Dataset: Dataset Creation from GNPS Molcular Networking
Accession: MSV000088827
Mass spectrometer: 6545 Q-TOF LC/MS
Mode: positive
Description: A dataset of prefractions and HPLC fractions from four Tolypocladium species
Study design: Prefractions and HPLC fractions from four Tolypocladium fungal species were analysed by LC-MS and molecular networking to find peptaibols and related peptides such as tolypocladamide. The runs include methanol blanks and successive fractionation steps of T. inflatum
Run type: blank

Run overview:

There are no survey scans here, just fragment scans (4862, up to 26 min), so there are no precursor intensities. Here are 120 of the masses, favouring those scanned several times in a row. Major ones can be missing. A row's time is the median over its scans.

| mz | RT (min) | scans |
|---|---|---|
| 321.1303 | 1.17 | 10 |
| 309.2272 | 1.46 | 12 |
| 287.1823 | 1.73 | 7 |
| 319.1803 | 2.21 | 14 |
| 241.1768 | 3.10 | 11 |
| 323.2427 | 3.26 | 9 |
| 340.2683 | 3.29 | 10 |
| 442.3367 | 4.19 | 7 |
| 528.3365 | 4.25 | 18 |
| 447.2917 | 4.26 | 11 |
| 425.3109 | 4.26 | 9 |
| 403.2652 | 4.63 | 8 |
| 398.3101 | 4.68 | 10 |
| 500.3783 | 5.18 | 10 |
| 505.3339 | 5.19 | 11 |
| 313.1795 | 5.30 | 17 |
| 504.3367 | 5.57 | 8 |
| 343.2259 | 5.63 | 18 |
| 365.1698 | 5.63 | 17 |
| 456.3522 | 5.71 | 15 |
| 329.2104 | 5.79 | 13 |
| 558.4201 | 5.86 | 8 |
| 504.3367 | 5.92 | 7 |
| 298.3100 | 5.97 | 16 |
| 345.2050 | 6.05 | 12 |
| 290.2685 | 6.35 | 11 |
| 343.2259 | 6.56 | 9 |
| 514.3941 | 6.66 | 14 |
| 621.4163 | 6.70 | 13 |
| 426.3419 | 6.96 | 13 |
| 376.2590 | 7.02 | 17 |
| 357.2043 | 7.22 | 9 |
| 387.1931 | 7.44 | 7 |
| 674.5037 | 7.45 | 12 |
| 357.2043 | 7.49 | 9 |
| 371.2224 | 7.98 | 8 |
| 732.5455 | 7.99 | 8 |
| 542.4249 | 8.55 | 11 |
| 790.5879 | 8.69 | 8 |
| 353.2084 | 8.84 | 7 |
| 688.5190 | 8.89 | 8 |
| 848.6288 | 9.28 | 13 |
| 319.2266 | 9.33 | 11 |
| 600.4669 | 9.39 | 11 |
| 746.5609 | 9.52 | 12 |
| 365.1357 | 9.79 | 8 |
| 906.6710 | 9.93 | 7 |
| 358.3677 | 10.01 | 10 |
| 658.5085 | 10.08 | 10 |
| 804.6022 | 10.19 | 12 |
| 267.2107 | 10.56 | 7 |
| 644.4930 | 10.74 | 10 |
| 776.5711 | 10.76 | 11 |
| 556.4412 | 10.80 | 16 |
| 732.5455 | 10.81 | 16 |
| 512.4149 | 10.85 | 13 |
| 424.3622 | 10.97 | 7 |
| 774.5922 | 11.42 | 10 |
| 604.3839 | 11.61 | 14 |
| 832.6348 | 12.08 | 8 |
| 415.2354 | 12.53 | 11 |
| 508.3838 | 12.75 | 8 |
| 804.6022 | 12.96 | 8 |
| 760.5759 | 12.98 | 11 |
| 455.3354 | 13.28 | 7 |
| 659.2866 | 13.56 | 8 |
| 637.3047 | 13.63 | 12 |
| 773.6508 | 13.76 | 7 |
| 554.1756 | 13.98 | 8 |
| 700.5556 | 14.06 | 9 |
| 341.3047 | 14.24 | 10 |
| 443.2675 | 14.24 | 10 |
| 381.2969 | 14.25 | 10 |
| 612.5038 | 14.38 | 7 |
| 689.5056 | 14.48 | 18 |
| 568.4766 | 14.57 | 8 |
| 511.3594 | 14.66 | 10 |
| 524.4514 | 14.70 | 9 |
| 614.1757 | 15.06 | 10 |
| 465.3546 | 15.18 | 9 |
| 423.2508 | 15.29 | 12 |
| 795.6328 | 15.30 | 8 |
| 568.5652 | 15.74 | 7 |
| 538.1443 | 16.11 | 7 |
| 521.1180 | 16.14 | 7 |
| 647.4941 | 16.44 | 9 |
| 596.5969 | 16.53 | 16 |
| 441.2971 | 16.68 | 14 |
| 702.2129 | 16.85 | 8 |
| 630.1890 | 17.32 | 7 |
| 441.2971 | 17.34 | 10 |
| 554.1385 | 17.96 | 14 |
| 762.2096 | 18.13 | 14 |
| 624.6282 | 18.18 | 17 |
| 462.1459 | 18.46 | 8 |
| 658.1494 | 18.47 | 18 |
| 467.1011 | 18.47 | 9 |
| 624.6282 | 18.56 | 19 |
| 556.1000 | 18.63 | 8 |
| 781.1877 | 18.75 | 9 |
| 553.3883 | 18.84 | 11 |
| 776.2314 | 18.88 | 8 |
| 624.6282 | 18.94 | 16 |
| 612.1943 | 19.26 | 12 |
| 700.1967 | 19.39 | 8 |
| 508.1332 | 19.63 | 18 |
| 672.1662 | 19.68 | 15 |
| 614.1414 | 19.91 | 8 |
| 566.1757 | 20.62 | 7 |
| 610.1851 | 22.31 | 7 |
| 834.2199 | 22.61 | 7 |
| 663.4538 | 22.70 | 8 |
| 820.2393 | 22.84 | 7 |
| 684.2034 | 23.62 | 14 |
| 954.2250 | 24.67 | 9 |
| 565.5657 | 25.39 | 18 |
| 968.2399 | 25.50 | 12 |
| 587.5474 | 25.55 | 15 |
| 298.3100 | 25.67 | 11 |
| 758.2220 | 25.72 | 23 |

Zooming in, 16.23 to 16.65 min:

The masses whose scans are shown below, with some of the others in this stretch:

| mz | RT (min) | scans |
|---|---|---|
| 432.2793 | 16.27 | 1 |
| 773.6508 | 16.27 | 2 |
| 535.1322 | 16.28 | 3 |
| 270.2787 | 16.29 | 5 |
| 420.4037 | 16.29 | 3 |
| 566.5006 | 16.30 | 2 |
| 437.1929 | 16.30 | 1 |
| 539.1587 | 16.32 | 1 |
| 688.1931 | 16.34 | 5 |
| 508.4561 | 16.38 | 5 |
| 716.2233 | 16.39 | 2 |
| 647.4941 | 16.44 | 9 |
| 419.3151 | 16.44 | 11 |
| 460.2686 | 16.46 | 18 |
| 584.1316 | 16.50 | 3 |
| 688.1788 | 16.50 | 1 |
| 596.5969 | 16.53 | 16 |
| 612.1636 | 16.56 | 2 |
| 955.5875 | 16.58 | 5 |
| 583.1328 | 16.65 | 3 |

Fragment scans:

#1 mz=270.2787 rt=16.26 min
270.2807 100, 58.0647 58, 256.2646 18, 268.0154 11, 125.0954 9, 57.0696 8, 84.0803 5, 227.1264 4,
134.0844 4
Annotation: The ion is C17H36NO+. (p = 0.91).
Fragment ions:
270.2807 precursor
256.2646 C16H34NO+ (loss of CH2)
125.0954 C8H13O+
84.0803 C5H10N+ (loss of C12H26O)
58.0647 C3H8N+
57.0696 C4H9+

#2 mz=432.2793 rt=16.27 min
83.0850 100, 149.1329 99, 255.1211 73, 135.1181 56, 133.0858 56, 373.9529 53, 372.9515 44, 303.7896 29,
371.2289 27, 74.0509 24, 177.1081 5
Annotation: Fragments with one fitting formula: 149.1329 C11H17+, 83.0850 C6H11+.

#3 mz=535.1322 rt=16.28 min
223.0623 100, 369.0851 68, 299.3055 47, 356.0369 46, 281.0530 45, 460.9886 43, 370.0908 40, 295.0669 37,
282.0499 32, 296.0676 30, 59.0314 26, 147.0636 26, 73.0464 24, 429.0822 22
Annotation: Unknown.

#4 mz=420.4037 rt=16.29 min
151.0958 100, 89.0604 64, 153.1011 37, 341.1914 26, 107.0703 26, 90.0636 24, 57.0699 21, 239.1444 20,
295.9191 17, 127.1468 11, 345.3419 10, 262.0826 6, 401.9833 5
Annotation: [M+NH4]+ of C24H50O4; a weak lead is 2-[2-(2-octadecoxyethoxy)ethoxy]ethanol, CCCCCCCCCCCCCCCCCCOCCOCCOCCO or something close to it. (p = 0.58).
Fragment ions:
151.0958 C6H15O4+
107.0703 C4H11O3+
57.0699 C4H9+

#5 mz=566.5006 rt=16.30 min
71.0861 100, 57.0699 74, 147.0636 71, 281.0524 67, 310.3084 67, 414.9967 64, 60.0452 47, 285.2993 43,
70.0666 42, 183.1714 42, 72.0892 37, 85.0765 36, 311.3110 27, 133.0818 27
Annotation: Fragments with one fitting formula: 85.0765 C4H9N2+, 71.0861 C5H11+, 60.0452 C2H6NO+, 57.0699 C4H9+.

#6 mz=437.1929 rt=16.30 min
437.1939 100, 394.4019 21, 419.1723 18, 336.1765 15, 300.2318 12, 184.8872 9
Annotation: Best ion formula, uncertain: C24H30NaO6+. This ion alone may not settle the call.

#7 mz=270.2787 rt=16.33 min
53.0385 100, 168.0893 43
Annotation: The ion is C17H36NO+. This scan alone may not settle the call. (p = 0.95).
Fragment ions:
53.0385 C4H5+

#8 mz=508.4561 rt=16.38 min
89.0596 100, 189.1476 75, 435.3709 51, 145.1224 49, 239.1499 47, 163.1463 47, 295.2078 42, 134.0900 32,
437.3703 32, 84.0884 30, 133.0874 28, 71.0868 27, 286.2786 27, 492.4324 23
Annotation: Best ion formula, uncertain: C28H62NO6+. This scan alone may not settle the call.

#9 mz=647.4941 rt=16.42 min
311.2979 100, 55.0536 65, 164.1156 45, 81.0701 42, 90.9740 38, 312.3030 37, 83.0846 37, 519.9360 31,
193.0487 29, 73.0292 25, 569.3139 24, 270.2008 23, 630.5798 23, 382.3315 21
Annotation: Best ion formula, uncertain: C36H68N2NaO6+. This scan alone may not settle the call. (p = 0.71).
Fragment ions:
382.3315 C23H44NO3+
193.0487 C10H9O4+
83.0846 C6H11+
81.0701 C6H9+
73.0292 C3H5O2+
55.0536 C4H7+

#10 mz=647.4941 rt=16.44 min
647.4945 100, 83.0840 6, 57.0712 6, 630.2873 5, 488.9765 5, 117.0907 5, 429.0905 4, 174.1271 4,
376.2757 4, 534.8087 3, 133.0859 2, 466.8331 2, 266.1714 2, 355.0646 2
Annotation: Best ion formula, uncertain: C36H68N2NaO6+. This scan alone may not settle the call.

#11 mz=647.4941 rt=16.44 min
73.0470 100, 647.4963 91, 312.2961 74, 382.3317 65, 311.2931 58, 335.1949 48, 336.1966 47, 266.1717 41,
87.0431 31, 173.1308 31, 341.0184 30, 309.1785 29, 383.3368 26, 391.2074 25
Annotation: Likely formula C36H68N2O6 ([M+Na]+, ion C36H68N2NaO6+). This scan alone may not settle the call. (p = 0.71).
Fragment ions:
647.4963 precursor
391.2074 C20H32NaO6+
382.3317 C23H44NO3+
311.2931 C20H39O2+
266.1717 C13H25NNaO3+
87.0431 C4H7O2+

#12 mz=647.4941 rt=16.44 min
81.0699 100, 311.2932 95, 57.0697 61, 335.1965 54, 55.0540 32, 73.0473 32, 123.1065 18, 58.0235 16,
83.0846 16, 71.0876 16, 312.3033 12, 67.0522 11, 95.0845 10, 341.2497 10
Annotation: Likely formula C36H68N2O6 ([M+Na]+, ion C36H68N2NaO6+). This scan alone may not settle the call. (p = 0.71).
Fragment ions:
311.2932 C20H39O2+
95.0845 C7H11+
83.0846 C6H11+
81.0699 C6H9+
57.0697 C4H9+
55.0540 C4H7+

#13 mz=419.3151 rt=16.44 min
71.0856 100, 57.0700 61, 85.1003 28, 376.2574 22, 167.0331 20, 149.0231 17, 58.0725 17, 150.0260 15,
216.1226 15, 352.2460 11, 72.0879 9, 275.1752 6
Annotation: [M+H]+ of C26H42O4; a weak lead is Diisononyl phthalate, CC(C)CCCCCCOC(=O)c1ccccc1C(=O)OCCCCCCC(C)C or something close to it. (p = 0.67). Class: Benzene and substituted derivatives.
Chance of each structure for C26H42O4 [M+H]+:
Diisononyl phthalate, CC(C)CCCCCCOC(=O)c1ccccc1C(=O)OCCCCCCC(C)C: 0.18
Bis(3,5,5-trimethylhexyl) phthalate, CC(CCOC(=O)c1ccccc1C(=O)OCCC(C)CC(C)(C)C)CC(C)(C)C: 0.09
CC(C)CCCCCCCOC(=O)c1ccccc1C(=O)OCCCCCC(C)C: 0.06
Dinonyl phthalate, CCCCCCCCCOC(=O)c1ccccc1C(=O)OCCCCCCCCC: 0.03
bis(2,6-dimethylheptyl) benzene-1,2-dicarboxylate, CC(C)CCCC(C)COC(=O)c1ccccc1C(=O)OCC(C)CCCC(C)C: 0.03
other: 0.61
Fragment ions:
167.0331 C8H7O4+
149.0231 C8H5O3+
85.1003 C6H13+
71.0856 C5H11+
57.0700 C4H9+

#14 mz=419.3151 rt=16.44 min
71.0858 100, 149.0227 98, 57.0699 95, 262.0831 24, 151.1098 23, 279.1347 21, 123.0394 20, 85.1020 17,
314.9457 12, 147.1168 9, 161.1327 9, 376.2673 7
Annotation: Tentative formulas, best first: C26H43O4+, score 0.79. If right, neutral C26H42O4, [M+H]+. If C26H43O4+: assigned product ions: 161.1327 C12H17+, 149.0227 C8H5O3+, 147.1168 C11H15+, 85.1020 C6H13+, 71.0858 C5H11+, 57.0699 C4H9+. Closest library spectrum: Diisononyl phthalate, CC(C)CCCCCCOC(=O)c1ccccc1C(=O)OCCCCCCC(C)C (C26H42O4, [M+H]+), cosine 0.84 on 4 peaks; too weak to name it.

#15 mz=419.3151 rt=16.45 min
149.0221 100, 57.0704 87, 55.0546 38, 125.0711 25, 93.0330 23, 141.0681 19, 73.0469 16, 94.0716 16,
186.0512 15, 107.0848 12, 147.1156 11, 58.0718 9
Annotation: Likely formula C26H42O4 ([M+H]+, ion C26H43O4+).

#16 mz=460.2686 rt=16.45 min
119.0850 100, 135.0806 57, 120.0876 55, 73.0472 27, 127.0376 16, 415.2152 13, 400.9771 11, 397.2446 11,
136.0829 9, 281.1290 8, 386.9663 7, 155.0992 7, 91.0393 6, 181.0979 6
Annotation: The ion is C26H38NO6+. This scan alone may not settle the call. (p = 0.91).
Fragment ions:
397.2446 C21H35NO6+•
135.0806 C9H11O+
119.0850 C9H11+
91.0393 C3H7O3+

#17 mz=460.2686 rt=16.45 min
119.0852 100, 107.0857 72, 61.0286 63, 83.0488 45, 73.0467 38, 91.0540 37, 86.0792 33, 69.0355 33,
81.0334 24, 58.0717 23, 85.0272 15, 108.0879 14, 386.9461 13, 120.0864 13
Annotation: The ion is C26H38NO6+. This scan alone may not settle the call. (p = 0.91).
Fragment ions:
119.0852 C9H11+
107.0857 C8H11+
91.0540 C7H7+
83.0488 C5H7O+
81.0334 C5H5O+
61.0286 C2H5O2+

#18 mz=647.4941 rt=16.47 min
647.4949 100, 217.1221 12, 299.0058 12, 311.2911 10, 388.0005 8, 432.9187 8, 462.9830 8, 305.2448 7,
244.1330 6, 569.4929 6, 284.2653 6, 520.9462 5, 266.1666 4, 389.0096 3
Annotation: Best ion formula, uncertain: C36H68N2NaO6+. This scan alone may not settle the call.

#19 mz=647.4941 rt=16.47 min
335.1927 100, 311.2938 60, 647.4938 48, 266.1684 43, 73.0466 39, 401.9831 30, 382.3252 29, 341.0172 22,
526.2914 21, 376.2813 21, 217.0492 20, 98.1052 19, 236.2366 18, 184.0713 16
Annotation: Best ion formula, uncertain: C36H68N2NaO6+. This scan alone may not settle the call.

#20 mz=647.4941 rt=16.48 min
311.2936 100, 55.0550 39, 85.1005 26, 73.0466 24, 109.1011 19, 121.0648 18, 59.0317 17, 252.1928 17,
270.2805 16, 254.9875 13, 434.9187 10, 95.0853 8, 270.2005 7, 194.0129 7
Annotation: Likely formula C36H68N2O6 ([M+Na]+, ion C36H68N2NaO6+). This scan alone may not settle the call. (p = 0.73).
Fragment ions:
311.2936 C20H39O2+
270.2805 C17H36NO+
252.1928 C13H27NNaO2+
121.0648 C8H9O+
109.1011 C8H13+
95.0853 C7H11+
85.1005 C6H13+
55.0550 C4H7+

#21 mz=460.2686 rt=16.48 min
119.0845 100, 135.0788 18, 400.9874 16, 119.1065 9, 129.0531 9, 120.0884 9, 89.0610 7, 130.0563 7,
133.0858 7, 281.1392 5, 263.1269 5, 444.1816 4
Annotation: The ion is C26H38NO6+. This scan alone may not settle the call. (p = 0.91).
Fragment ions:
281.1392 C15H21O5+ (loss of C11H17NO)
263.1269 C15H19O4+ (loss of C11H19NO2)
119.1065 C6H15O2+
119.0845 C9H11+

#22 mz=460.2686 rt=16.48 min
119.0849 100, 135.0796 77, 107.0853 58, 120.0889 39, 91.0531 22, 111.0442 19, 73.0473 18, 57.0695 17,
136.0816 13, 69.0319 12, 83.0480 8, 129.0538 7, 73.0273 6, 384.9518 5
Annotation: Best ion formula, uncertain: C26H38NO6+. This scan alone may not settle the call. (p = 0.89).
Fragment ions:
135.0796 C9H11O+
129.0538 C6H9O3+
119.0849 C9H11+
111.0442 C6H7O2+
107.0853 C8H11+
91.0531 C7H7+
83.0480 C5H7O+
57.0695 C4H9+

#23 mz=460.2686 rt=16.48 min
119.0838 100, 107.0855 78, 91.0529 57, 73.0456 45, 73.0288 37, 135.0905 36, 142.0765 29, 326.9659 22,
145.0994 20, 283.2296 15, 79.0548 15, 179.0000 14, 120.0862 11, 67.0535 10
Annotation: Best ion formula, uncertain: C26H38NO6+. This scan alone may not settle the call.

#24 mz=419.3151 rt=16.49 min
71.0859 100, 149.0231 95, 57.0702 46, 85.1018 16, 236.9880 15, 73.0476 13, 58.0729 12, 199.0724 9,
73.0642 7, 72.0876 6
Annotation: Tentative formulas, best first: C26H43O4+, score 0.79. If right, neutral C26H42O4, [M+H]+. If C26H43O4+: fragment formulas: 149.0231 C8H5O3+, 85.1018 C6H13+, 73.0642 C4H9O+, 71.0859 C5H11+, 57.0702 C4H9+. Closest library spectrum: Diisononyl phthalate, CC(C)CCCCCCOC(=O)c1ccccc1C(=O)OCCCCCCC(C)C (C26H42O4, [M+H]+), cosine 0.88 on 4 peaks; too weak to name it.

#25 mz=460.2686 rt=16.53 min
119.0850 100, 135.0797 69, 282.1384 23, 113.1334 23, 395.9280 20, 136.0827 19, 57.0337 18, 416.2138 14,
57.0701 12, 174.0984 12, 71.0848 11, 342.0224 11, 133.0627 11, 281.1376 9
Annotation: Best ion formula, uncertain: C26H38NO6+. (p = 0.55).
Fragment ions:
281.1376 C15H21O5+ (loss of C11H17NO)
135.0797 C9H11O+
119.0850 C9H11+
71.0848 C5H11+
57.0701 C4H9+
57.0337 C3H5O+

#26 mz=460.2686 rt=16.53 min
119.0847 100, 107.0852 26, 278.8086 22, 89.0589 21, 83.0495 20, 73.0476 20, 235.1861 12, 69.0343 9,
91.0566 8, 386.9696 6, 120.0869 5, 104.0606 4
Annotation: Best ion formula, uncertain: C26H38NO6+. This scan alone may not settle the call. (p = 0.87).
Fragment ions:
119.0847 C9H11+
107.0852 C8H11+
83.0495 C5H7O+
69.0343 C4H5O+

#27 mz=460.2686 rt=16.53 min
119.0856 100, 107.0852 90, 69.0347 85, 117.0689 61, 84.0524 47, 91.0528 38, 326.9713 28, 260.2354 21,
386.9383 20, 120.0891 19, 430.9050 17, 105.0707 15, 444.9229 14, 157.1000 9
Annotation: Best ion formula, uncertain: C26H38NO6+. This scan alone may not settle the call. (p = 0.89).
Fragment ions:
260.2354 C18H30N+
157.1000 C12H13+
119.0856 C9H11+
117.0689 C9H9+
107.0852 C8H11+
105.0707 C8H9+

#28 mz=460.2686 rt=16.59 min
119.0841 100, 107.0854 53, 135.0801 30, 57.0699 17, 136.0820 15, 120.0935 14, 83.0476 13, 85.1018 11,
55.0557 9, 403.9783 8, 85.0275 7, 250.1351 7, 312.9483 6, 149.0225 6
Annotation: Fragments with one fitting formula: 107.0854 C8H11+, 85.1018 C6H13+, 85.0275 C4H5O2+, 57.0699 C4H9+.

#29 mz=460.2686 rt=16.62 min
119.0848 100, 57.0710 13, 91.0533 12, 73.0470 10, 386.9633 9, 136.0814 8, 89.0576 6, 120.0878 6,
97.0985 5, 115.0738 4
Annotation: Fragments with one fitting formula: 119.0848 C9H11+, 91.0533 C7H7+.

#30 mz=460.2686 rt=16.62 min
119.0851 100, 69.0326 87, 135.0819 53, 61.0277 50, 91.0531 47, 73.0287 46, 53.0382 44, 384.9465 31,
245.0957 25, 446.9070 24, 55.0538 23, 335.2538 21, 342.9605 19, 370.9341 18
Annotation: Fragments with one fitting formula: 119.0851 C9H11+, 73.0287 C3H5O2+, 61.0277 C2H5O2+, 55.0538 C4H7+, 53.0382 C4H5+.

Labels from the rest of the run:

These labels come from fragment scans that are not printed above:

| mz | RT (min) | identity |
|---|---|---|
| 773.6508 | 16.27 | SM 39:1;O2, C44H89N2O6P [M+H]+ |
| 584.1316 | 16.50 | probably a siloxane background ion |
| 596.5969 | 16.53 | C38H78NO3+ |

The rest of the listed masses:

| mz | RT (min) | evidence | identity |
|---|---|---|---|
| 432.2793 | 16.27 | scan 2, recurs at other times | not assigned (perhaps background, or a peak's tail) |
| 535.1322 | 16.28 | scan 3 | not assigned |
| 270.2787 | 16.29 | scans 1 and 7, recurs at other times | C17H36NO+ (perhaps background, or a peak's tail) |
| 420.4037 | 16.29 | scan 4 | tentatively 2-[2-(2-octadecoxyethoxy)ethoxy]ethanol or an isomer, C24H50O4 [M+NH4]+, usually a lab contaminant |
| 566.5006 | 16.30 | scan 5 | not assigned |
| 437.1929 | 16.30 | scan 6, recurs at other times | tentatively C24H30NaO6+ (perhaps background, or a peak's tail) |
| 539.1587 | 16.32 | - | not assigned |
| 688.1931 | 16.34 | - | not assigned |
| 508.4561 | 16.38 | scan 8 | tentatively C28H62NO6+ |
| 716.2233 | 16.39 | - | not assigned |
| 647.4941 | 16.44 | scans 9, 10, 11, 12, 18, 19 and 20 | probably C36H68N2O6 [M+Na]+ |
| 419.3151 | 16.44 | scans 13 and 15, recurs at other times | tentatively Diisononyl phthalate or an isomer, C26H42O4 [M+H]+, usually a lab contaminant (perhaps background, or a peak's tail) |
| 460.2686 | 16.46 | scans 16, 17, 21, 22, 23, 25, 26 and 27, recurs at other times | probably C26H38NO6+ (perhaps background, or a peak's tail) |
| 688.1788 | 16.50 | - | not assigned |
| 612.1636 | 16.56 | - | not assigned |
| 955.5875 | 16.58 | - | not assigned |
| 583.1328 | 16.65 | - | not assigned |